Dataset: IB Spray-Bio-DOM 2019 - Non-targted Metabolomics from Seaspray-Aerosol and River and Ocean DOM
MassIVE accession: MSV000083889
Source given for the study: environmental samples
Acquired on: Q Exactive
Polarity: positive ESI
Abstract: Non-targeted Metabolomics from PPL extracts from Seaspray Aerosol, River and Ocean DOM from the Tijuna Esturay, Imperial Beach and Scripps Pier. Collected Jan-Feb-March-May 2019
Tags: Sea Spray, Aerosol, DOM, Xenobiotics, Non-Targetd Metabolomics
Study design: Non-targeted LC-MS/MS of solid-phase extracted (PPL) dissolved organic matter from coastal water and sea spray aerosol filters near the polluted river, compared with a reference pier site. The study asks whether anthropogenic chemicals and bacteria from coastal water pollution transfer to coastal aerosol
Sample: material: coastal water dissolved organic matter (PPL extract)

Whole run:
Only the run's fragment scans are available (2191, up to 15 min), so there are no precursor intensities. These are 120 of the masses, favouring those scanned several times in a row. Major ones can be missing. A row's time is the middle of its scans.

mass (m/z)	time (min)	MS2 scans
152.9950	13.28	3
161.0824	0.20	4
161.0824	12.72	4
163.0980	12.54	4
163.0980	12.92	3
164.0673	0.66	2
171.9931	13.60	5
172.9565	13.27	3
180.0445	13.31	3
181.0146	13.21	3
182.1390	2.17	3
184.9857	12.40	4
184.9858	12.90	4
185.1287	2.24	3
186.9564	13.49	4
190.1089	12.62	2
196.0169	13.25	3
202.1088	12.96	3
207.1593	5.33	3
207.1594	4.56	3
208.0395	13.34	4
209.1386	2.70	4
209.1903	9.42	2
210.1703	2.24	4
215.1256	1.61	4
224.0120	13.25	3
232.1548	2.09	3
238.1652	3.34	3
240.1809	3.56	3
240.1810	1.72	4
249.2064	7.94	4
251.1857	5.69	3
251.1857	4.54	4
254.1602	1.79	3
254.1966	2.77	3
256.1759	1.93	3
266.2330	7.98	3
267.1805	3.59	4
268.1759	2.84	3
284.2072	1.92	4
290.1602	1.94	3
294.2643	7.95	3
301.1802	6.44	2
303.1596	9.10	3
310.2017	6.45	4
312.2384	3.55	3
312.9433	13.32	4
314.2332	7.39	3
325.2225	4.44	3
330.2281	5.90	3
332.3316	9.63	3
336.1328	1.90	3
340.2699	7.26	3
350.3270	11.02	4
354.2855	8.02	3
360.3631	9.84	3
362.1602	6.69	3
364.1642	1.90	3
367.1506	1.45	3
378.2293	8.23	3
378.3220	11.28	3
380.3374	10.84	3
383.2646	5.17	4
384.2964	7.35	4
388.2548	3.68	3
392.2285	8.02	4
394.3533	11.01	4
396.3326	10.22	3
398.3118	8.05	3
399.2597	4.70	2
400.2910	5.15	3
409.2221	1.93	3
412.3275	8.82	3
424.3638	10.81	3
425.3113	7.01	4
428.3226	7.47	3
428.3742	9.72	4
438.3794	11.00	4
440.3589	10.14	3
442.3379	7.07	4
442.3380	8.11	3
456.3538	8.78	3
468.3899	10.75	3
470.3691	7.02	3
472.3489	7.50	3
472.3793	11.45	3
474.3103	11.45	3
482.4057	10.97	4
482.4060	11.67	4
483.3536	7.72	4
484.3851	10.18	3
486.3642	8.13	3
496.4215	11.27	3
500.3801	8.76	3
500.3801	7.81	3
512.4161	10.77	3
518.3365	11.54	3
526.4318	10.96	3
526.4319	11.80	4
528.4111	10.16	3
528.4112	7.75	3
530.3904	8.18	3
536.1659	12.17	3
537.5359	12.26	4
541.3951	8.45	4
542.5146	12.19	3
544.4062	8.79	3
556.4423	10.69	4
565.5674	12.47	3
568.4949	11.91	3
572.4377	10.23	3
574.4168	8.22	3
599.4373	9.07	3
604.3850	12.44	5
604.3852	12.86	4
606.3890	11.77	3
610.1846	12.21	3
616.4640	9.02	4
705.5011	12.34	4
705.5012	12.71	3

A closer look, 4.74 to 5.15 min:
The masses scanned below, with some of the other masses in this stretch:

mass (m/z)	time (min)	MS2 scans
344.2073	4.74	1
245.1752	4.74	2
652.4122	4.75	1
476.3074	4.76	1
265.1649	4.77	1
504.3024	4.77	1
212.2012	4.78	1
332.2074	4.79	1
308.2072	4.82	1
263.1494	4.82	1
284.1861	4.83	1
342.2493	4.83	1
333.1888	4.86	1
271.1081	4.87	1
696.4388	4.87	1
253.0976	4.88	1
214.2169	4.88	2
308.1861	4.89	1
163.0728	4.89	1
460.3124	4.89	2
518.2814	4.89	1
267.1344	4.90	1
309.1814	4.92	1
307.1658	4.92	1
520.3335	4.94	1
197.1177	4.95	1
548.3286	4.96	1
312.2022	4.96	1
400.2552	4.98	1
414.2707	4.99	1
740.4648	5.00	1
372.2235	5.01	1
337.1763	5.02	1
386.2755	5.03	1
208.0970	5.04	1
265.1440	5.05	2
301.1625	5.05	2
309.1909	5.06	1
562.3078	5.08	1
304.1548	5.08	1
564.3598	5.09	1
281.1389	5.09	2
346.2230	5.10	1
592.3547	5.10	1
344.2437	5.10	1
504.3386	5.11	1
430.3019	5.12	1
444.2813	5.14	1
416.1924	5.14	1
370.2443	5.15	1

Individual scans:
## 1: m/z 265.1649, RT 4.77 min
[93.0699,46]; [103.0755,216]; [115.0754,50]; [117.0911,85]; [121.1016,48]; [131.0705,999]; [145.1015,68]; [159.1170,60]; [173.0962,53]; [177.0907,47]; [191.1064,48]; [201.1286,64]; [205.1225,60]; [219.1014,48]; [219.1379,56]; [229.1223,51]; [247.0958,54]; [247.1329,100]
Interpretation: Ion C12H25O6+, likely [M+H]+ of C12H24O6; structure open.
Fragment ions:
93.0699 C7H9+
103.0755 C5H11O2+
115.0754 C6H11O2+
117.0911 C6H13O2+
121.1016 C9H13+
131.0705 C6H11O3+
145.1015 C11H13+
177.0907 C11H13O2+

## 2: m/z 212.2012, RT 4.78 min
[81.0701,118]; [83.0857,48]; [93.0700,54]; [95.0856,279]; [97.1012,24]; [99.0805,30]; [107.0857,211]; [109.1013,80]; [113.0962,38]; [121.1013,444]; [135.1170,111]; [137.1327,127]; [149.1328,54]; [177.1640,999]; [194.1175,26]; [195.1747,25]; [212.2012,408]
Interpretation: Composition C13H26NO+; not identified further.
Fragment ions:
81.0701 C6H9+
83.0857 C6H11+
93.0700 C7H9+
95.0856 C7H11+
107.0857 C8H11+
109.1013 C8H13+
135.1170 C10H15+
137.1327 C10H17+ loss of C3H9NO
149.1328 C11H17+
177.1640 C13H21+ loss of H2O + NH3
212.2012 C13H26NO+ (precursor)

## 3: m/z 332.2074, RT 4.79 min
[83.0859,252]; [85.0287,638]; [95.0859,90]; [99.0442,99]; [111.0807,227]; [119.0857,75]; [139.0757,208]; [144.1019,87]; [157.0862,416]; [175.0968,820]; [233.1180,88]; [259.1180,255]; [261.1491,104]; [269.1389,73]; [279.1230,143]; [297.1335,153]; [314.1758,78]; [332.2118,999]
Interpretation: Lipid: CAR 9:1;O2 (C16H29NO6, [M+H]+).
Fragment ions:
83.0859 C6H11+
85.0287 C4H5O2+
95.0859 C7H11+
99.0442 C5H7O2+
111.0807 C7H11O+
119.0857 C9H11+
139.0757 C8H11O2+
144.1019 C7H14NO2+
157.0862 C8H13O3+
175.0968 C8H15O4+
233.1180 C14H17O3+
259.1180 C12H19O6+ loss of C4H11N
261.1491 C16H21O3+
269.1389 C14H21O5+

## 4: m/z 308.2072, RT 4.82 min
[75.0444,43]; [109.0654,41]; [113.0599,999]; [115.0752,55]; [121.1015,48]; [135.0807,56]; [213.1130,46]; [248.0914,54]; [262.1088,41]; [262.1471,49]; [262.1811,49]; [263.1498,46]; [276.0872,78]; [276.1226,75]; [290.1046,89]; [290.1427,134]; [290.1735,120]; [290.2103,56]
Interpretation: Best ion formula, uncertain: C14H30NO6+.
Fragment ions:
75.0444 C3H7O2+
109.0654 C7H9O+
113.0599 C6H9O2+
115.0752 C6H11O2+
121.1015 C9H13+
135.0807 C9H11O+
213.1130 C11H17O4+
263.1498 C12H23O6+ loss of C2H7N

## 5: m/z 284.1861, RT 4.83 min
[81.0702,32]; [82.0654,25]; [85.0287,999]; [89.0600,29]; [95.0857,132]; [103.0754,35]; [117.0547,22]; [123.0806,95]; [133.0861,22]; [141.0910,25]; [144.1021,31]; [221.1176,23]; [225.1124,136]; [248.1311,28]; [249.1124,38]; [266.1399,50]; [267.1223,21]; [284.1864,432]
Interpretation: Level 3: CAR 8:2 | C15H25NO4 | [M+H]+. The chain is known only by its carbons and double bonds.
Fragment ions:
85.0287 C4H5O2+
95.0857 C7H11+
123.0806 C8H11O+
225.1124 C12H17O4+ loss of C3H9N
284.1864 C15H26NO4+ (precursor)

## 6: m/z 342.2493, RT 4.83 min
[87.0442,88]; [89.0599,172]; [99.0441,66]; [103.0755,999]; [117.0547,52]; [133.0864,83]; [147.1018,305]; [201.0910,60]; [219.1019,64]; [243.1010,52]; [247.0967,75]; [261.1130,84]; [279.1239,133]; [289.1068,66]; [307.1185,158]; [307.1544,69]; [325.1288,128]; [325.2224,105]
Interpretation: Ion C15H36NO7+, likely [M+NH4]+ of C15H32O7; structure open.
Fragment ions:
87.0442 C4H7O2+
89.0599 C4H9O2+
99.0441 C5H7O2+
103.0755 C5H11O2+
117.0547 C5H9O3+
133.0864 C6H13O3+
147.1018 C7H15O3+
325.2224 C15H33O7+ loss of NH3
Chance of each structure for C15H32O7 [M+NH4]+:
CCOCCOCCOCCOCCOCCOCCOC, p=0.41
not listed, p=0.59

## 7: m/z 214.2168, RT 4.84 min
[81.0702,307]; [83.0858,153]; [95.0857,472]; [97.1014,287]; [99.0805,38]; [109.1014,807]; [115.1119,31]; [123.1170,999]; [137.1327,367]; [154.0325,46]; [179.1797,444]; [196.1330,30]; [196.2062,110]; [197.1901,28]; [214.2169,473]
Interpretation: Ion C13H28NO+, likely [M+H]+ of C13H27NO; structure open.
Fragment ions:
81.0702 C6H9+
83.0858 C6H11+
95.0857 C7H11+
97.1014 C7H13+
109.1014 C8H13+
137.1327 C10H17+
179.1797 C13H23+ loss of H2O + NH3
196.2062 C13H26N+ loss of H2O
214.2169 C13H28NO+ (precursor)

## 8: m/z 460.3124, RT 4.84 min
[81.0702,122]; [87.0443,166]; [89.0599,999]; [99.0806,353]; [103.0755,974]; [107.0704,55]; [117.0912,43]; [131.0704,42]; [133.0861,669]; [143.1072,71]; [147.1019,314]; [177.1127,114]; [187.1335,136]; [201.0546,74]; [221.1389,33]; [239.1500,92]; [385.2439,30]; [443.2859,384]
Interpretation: Ion C20H46NO10+, likely [M+NH4]+ of C20H42O10; structure open.
Fragment ions:
81.0702 C6H9+
87.0443 C4H7O2+
89.0599 C4H9O2+
99.0806 C6H11O+
103.0755 C5H11O2+
107.0704 C4H11O3+
117.0912 C6H13O2+
131.0704 C6H11O3+
133.0861 C6H13O3+
143.1072 C8H15O2+
147.1019 C7H15O3+
177.1127 C8H17O4+
187.1335 C10H19O3+
239.1500 C10H23O6+
443.2859 C20H43O10+ loss of NH3

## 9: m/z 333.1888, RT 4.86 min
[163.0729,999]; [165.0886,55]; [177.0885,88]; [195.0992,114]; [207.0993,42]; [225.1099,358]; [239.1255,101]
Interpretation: Ion C12H25N6O5+, likely [M+H]+ of C12H24N6O5; structure open.
Fragment ions:
163.0729 C6H7N6+
165.0886 C6H9N6+
177.0885 C7H9N6+
239.1255 C9H15N6O2+
Chance of each structure for C12H24N6O5 [M+H]+:
COCN(COC)c1nc(NCO)nc(N(COC)COC)n1, p=0.47
COCNc1nc(N(CO)COC)nc(N(COC)COC)n1, p=0.30
not listed, p=0.23

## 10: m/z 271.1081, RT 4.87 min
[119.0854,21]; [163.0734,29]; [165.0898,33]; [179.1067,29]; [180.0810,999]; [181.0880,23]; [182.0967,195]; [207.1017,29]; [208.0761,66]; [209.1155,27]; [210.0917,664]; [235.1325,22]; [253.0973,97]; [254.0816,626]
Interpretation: Ion C15H15N2O3+, likely [M+H]+ of C15H14N2O3; structure open. Likely class: Benzazepines.
Fragment ions:
180.0810 C13H10N+ loss of C2H5NO3
182.0967 C13H12N+ loss of C2H3NO3
208.0761 C14H10NO+ loss of CH5NO2
210.0917 C14H12NO+ loss of CH3NO2
253.0973 C15H13N2O2+ loss of H2O
254.0816 C15H12NO3+ loss of NH3
Chance of each structure for C15H14N2O3 [M+H]+:
10,11-Dihydro-10,11-dihydroxycarbamazepine, NC(=O)N1c2ccccc2C(O)C(O)c2ccccc21, p=0.15
not listed, p=0.85

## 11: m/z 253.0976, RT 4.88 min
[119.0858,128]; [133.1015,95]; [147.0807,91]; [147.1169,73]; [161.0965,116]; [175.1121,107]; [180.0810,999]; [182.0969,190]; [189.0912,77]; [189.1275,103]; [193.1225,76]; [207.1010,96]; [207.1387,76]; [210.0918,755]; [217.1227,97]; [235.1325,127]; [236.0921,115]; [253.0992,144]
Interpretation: Appears at about the same time as scan 10, and the two masses fit one molecule, C15H14N2O3, as [M+H]+ there and [M+H-H2O]+ here. That would make the ion C15H13N2O2+.
Fragment ions:
180.0810 C13H10N+ loss of C2H3NO2
182.0969 C13H12N+ loss of C2HNO2
210.0918 C14H12NO+ loss of HNCO
253.0992 C15H13N2O2+ (precursor)
Chance of each structure for C15H12N2O2 [M+H]+:
Oxcarbazepine, NC(=O)N1c2ccccc2CC(=O)c2ccccc21, p=0.21
Carbamazepine-10,11-epoxide, NC(=O)N1c2ccccc2C2OC2c2ccccc21, p=0.07
NC(=O)N1C2=CC3OC3C=C2C=Cc2ccccc21, p=0.05
not listed, p=0.67

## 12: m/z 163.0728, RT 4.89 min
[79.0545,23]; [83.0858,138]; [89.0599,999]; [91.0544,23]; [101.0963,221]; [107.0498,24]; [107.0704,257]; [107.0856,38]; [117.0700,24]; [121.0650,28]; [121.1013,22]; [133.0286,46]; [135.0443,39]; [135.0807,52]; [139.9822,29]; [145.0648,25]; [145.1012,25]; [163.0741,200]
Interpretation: Small ions: 107.0704 C4H11O3+, 89.0599 C4H9O2+, 83.0858 C6H11+.

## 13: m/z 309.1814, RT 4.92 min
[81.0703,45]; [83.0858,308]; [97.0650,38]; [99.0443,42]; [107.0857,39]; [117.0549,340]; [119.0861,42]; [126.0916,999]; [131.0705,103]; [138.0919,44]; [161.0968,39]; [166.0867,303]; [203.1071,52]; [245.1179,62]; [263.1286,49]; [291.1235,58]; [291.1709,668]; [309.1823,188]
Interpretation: Composition C16H25N2O4+; not identified further.
Fragment ions:
81.0703 C6H9+
83.0858 C6H11+
99.0443 C5H7O2+
117.0549 C5H9O3+
119.0861 C9H11+
126.0916 C7H12NO+
131.0705 C6H11O3+
138.0919 C8H12NO+
166.0867 C9H12NO2+
203.1071 C13H15O2+
245.1179 C15H17O3+
263.1286 C15H19O4+ loss of CH6N2
291.1709 C16H23N2O3+ loss of H2O
309.1823 C16H25N2O4+ (precursor)

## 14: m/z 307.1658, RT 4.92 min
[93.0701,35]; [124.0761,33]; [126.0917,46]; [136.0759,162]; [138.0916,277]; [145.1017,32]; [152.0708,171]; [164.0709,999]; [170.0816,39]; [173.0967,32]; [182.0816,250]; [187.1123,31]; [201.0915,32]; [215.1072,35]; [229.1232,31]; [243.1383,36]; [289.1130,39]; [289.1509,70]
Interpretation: Composition C16H23N2O4+; not identified further.
Fragment ions:
126.0917 C7H12NO+
136.0759 C8H10NO+
138.0916 C8H12NO+
152.0708 C8H10NO2+
164.0709 C9H10NO2+
182.0816 C9H12NO3+

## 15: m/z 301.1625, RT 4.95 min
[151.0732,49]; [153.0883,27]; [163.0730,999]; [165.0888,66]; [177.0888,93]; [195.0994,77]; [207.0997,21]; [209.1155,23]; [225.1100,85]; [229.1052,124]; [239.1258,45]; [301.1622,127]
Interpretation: Ion C11H21N6O4+, likely [M+H]+ of C11H20N6O4; structure open.
Fragment ions:
163.0730 C6H7N6+
165.0888 C6H9N6+
195.0994 C7H11N6O+
225.1100 C8H13N6O2+ loss of C3H8O2
229.1052 C7H13N6O3+ loss of C4H8O
239.1258 C9H15N6O2+ loss of C2H6O2
301.1622 C11H21N6O4+ (precursor)
Chance of each structure:
COCNc1nc(N(CO)COC)nc(N(CO)COC)n1 as [M+H-H2O]+, p=0.18
COCNc1nc(NC(C)=O)nc(N(COC)COC)n1 as [M+H]+, p=0.07
COCN(CO)c1nc(NCO)nc(N(COC)COC)n1 as [M+H-H2O]+, p=0.06
COCNc1nc(N(C)COC)nc(N(C=O)COC)n1 as [M+H]+, p=0.04
not listed, p=0.65

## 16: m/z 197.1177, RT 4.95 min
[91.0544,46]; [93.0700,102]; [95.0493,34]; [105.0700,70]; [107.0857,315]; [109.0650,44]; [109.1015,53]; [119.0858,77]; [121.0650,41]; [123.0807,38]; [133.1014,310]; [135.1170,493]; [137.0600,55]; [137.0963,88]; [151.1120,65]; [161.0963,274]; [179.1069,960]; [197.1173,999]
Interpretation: [M+H]+, C11H16O3, CC1(C)CC(O)CC2(C)OC(=O)C=C12, Loliolide [level 2]. Belongs to Organoheterocyclic compounds > Benzofurans.
Fragment ions:
91.0544 C7H7+
93.0700 C7H9+
95.0493 C6H7O+
105.0700 C8H9+ loss of C3H8O3
107.0857 C8H11+ loss of C3H6O3
109.0650 C7H9O+ loss of C4H8O2
109.1015 C8H13+ loss of C3H4O3
119.0858 C9H11+ loss of C2H6O3
121.0650 C8H9O+ loss of C3H8O2
123.0807 C8H11O+ loss of C3H6O2
133.1014 C10H13+ loss of CH2O2 + H2O
135.1170 C10H15+ loss of CH2O3
137.0600 C8H9O2+ loss of C3H8O
137.0963 C9H13O+ loss of C2H4O2
151.1120 C10H15O+ loss of CH2O2
161.0963 C11H13O+ loss of 2 H2O
179.1069 C11H15O2+ loss of H2O
197.1173 C11H17O3+ (precursor)

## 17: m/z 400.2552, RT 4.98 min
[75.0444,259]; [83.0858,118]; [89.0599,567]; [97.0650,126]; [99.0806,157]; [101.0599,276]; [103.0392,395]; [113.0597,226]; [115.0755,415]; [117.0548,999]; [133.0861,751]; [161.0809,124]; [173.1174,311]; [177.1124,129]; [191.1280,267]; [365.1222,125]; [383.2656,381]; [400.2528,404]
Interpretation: Ion C17H38NO9+, likely [M+NH4]+ of C17H34O9; structure open.
Fragment ions:
75.0444 C3H7O2+
83.0858 C6H11+
89.0599 C4H9O2+
97.0650 C6H9O+
99.0806 C6H11O+
101.0599 C5H9O2+
103.0392 C4H7O3+
113.0597 C6H9O2+
115.0755 C6H11O2+
117.0548 C5H9O3+
133.0861 C6H13O3+
161.0809 C7H13O4+
173.1174 C9H17O3+
177.1124 C8H17O4+
191.1280 C9H19O4+
400.2528 C17H38NO9+ (precursor)

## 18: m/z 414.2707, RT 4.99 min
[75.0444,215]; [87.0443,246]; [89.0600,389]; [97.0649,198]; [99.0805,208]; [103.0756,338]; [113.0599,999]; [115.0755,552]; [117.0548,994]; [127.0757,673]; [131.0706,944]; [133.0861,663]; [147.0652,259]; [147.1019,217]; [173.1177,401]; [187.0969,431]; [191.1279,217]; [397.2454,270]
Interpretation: Ion C18H40NO9+, likely [M+NH4]+ of C18H36O9; structure open.
Fragment ions:
75.0444 C3H7O2+
87.0443 C4H7O2+
89.0600 C4H9O2+
97.0649 C6H9O+
99.0805 C6H11O+
103.0756 C5H11O2+
113.0599 C6H9O2+
115.0755 C6H11O2+
117.0548 C5H9O3+
127.0757 C7H11O2+
131.0706 C6H11O3+
133.0861 C6H13O3+
147.0652 C6H11O4+
147.1019 C7H15O3+
173.1177 C9H17O3+
187.0969 C9H15O4+
191.1279 C9H19O4+

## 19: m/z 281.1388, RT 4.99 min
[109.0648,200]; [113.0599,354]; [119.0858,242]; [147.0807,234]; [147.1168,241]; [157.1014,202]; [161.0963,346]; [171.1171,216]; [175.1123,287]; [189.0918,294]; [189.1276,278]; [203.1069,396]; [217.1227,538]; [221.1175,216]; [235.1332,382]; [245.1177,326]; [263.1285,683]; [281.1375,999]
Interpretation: Ion C15H21O5+, likely [M+H]+ of C15H20O5; structure open.
Fragment ions:
109.0648 C7H9O+
113.0599 C6H9O2+
119.0858 C9H11+
147.0807 C10H11O+
147.1168 C11H15+
157.1014 C12H13+
161.0963 C11H13O+
171.1171 C13H15+
175.1123 C12H15O+
189.0918 C12H13O2+ loss of C3H8O3
189.1276 C13H17O+ loss of C2H4O4
203.1069 C13H15O2+ loss of C2H6O3
217.1227 C14H17O2+ loss of CH2O2 + H2O
221.1175 C13H17O3+ loss of C2H4O2
235.1332 C14H19O3+ loss of CH2O2
245.1177 C15H17O3+ loss of 2 H2O
263.1285 C15H19O4+ loss of H2O
281.1375 C15H21O5+ (precursor)

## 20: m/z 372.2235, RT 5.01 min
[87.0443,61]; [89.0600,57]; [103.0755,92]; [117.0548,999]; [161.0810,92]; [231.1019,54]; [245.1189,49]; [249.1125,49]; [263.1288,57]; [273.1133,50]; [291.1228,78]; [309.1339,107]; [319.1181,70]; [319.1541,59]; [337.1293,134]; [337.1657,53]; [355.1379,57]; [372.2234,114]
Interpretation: Ion C15H34NO9+, likely [M+NH4]+ of C15H30O9; structure open.
Fragment ions:
87.0443 C4H7O2+
89.0600 C4H9O2+
103.0755 C5H11O2+
117.0548 C5H9O3+
161.0810 C7H13O4+
372.2234 C15H34NO9+ (precursor)

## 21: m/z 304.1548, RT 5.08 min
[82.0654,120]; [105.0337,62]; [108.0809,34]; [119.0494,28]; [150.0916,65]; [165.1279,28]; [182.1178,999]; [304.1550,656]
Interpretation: Neutral formula C17H21NO4 ([M+H]+); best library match Cocaine, SMILES COC(=O)C1C(OC(=O)c2ccccc2)CC2CCC1N2C.
Fragment ions:
82.0654 C5H8N+
105.0337 C7H5O+ benzoyl
108.0809 C7H10N+
119.0494 C8H7O+
150.0916 C9H12NO+
182.1178 C10H16NO2+ from *C1CC2CCC(C1C(=O)OC)N2C
304.1550 C17H22NO4+ (precursor)

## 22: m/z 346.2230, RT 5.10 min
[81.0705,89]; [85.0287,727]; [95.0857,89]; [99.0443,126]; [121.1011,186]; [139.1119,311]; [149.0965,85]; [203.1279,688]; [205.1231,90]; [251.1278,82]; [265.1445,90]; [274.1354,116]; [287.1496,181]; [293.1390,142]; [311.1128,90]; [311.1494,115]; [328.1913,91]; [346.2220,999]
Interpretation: [M+H]+ of CAR 10:1;O2, C17H31NO6 (rule-based lipid annotation). Only the carbons, unsaturation and extra oxygens of the chain are known.
Fragment ions:
81.0705 C6H9+
85.0287 C4H5O2+
95.0857 C7H11+
99.0443 C5H7O2+
121.1011 C9H13+
139.1119 C9H15O+
149.0965 C10H13O+
203.1279 C10H19O4+
251.1278 C14H19O4+
265.1445 C15H21O4+
287.1496 C14H23O6+ loss of C3H9N
346.2220 C17H32NO6+ (precursor)

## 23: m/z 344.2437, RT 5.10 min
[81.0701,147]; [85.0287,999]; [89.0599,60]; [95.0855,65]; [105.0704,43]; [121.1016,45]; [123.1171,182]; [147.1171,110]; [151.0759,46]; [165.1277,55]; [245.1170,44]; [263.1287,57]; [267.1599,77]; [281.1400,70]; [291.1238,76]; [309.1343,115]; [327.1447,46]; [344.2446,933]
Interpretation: [M+H]+ of CAR 11:1;O, C18H33NO5 (rule-based lipid annotation).
Fragment ions:
81.0701 C6H9+
85.0287 C4H5O2+
95.0855 C7H11+
105.0704 C8H9+
121.1016 C9H13+
123.1171 C9H15+
147.1171 C11H15+
151.0759 C9H11O2+
165.1277 C11H17O+
267.1599 C15H23O4+
344.2446 C18H34NO5+ (precursor)

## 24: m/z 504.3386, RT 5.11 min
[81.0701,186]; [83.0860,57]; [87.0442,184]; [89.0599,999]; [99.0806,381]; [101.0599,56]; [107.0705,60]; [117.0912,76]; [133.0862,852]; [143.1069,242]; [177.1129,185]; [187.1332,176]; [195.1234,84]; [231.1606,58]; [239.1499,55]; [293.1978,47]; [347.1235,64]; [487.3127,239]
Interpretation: Ion C22H50NO11+, likely [M+NH4]+ of C22H46O11; structure open. Likely class: Organooxygen compounds.
Fragment ions:
81.0701 C6H9+
83.0860 C6H11+
87.0442 C4H7O2+
89.0599 C4H9O2+
99.0806 C6H11O+
101.0599 C5H9O2+
107.0705 C4H11O3+
117.0912 C6H13O2+
133.0862 C6H13O3+
143.1069 C8H15O2+
177.1129 C8H17O4+
187.1332 C10H19O3+
195.1234 C8H19O5+
239.1499 C10H23O6+
487.3127 C22H47O11+ loss of NH3

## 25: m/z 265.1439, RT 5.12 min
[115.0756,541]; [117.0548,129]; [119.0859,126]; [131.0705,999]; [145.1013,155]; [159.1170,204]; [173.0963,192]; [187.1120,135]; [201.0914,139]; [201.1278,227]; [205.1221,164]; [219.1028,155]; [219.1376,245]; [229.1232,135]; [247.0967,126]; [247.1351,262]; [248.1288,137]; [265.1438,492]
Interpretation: Composition C15H21O4+; not identified further.
Fragment ions:
115.0756 C6H11O2+
117.0548 C5H9O3+
119.0859 C9H11+
131.0705 C6H11O3+
145.1013 C11H13+
159.1170 C12H15+
173.0963 C12H13O+ loss of C3H8O3
187.1120 C13H15O+ loss of C2H6O3
201.0914 C13H13O2+
201.1278 C14H17O+ loss of CH2O2 + H2O
205.1221 C13H17O2+ loss of C2H4O2
219.1028 C13H15O3+ loss of C2H6O
219.1376 C14H19O2+ loss of CH2O2
229.1232 C15H17O2+ loss of 2 H2O
265.1438 C15H21O4+ (precursor)

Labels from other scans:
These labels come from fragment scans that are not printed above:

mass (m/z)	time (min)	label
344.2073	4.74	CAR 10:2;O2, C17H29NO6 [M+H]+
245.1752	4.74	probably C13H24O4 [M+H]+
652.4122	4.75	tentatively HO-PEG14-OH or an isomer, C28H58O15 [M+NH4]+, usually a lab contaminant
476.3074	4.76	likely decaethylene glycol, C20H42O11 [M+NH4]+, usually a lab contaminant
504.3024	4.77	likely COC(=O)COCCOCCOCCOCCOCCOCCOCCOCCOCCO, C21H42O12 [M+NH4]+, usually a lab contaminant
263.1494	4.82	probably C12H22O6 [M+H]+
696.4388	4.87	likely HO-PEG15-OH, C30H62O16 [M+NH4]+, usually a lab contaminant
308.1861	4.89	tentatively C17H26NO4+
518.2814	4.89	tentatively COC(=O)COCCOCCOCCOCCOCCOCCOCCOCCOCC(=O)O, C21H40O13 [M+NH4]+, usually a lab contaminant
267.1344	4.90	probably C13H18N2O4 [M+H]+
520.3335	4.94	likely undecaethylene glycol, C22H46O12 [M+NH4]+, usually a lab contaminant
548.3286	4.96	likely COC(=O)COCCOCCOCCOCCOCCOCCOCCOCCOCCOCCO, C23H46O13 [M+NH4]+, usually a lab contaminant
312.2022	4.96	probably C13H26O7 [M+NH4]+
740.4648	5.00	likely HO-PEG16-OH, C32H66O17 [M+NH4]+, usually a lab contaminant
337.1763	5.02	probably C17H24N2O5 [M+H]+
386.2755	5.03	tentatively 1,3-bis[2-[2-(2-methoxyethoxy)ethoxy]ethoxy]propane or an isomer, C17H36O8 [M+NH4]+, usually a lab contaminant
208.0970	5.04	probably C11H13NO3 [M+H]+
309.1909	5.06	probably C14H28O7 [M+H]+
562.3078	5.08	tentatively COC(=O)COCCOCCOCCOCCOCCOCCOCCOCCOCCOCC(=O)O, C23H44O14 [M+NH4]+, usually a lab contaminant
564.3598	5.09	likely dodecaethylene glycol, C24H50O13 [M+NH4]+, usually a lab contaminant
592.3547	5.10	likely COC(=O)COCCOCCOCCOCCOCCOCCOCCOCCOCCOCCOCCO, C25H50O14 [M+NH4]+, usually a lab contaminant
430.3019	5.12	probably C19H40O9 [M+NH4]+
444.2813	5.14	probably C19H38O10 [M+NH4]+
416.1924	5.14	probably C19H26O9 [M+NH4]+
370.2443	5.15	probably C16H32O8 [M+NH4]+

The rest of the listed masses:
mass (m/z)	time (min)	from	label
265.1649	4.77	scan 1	probably C12H24O6 [M+H]+
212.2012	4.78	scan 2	C13H26NO+
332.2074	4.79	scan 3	CAR 9:1;O2, C16H29NO6 [M+H]+
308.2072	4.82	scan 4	tentatively C14H30NO6+
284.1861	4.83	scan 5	CAR 8:2, C15H25NO4 [M+H]+
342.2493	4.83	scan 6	probably C15H32O7 [M+NH4]+
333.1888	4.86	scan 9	probably C12H24N6O5 [M+H]+
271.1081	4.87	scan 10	probably C15H14N2O3 [M+H]+
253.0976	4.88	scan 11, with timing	probably [M+H-H2O]+ of the molecule that gives 271.1081 (C15H14N2O3)
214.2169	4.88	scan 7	probably C13H27NO [M+H]+
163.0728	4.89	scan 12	no label
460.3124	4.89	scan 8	probably C20H42O10 [M+NH4]+, in a PEG-type series, so probably a contaminant
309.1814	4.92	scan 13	C16H25N2O4+
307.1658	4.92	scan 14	C16H23N2O4+
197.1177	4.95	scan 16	putatively Loliolide, C11H16O3 [M+H]+
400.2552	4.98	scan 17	probably C17H34O9 [M+NH4]+
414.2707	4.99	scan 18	probably C18H36O9 [M+NH4]+
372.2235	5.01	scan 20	probably C15H30O9 [M+NH4]+
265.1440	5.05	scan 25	C15H21O4+
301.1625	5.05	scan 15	probably C11H20N6O4 [M+H]+
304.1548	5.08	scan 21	putatively Cocaine, C17H21NO4 [M+H]+
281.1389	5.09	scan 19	probably C15H20O5 [M+H]+
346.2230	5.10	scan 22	CAR 10:1;O2, C17H31NO6 [M+H]+
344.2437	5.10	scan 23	CAR 11:1;O, C18H33NO5 [M+H]+
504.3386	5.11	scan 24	probably C22H46O11 [M+NH4]+, in a PEG-type series, so probably a contaminant

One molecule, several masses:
- At 4.87 min, 2 masses probably come from one molecule, C15H14N2O3: 271.1081 [M+H]+ and 253.0976 [M+H-H2O]+.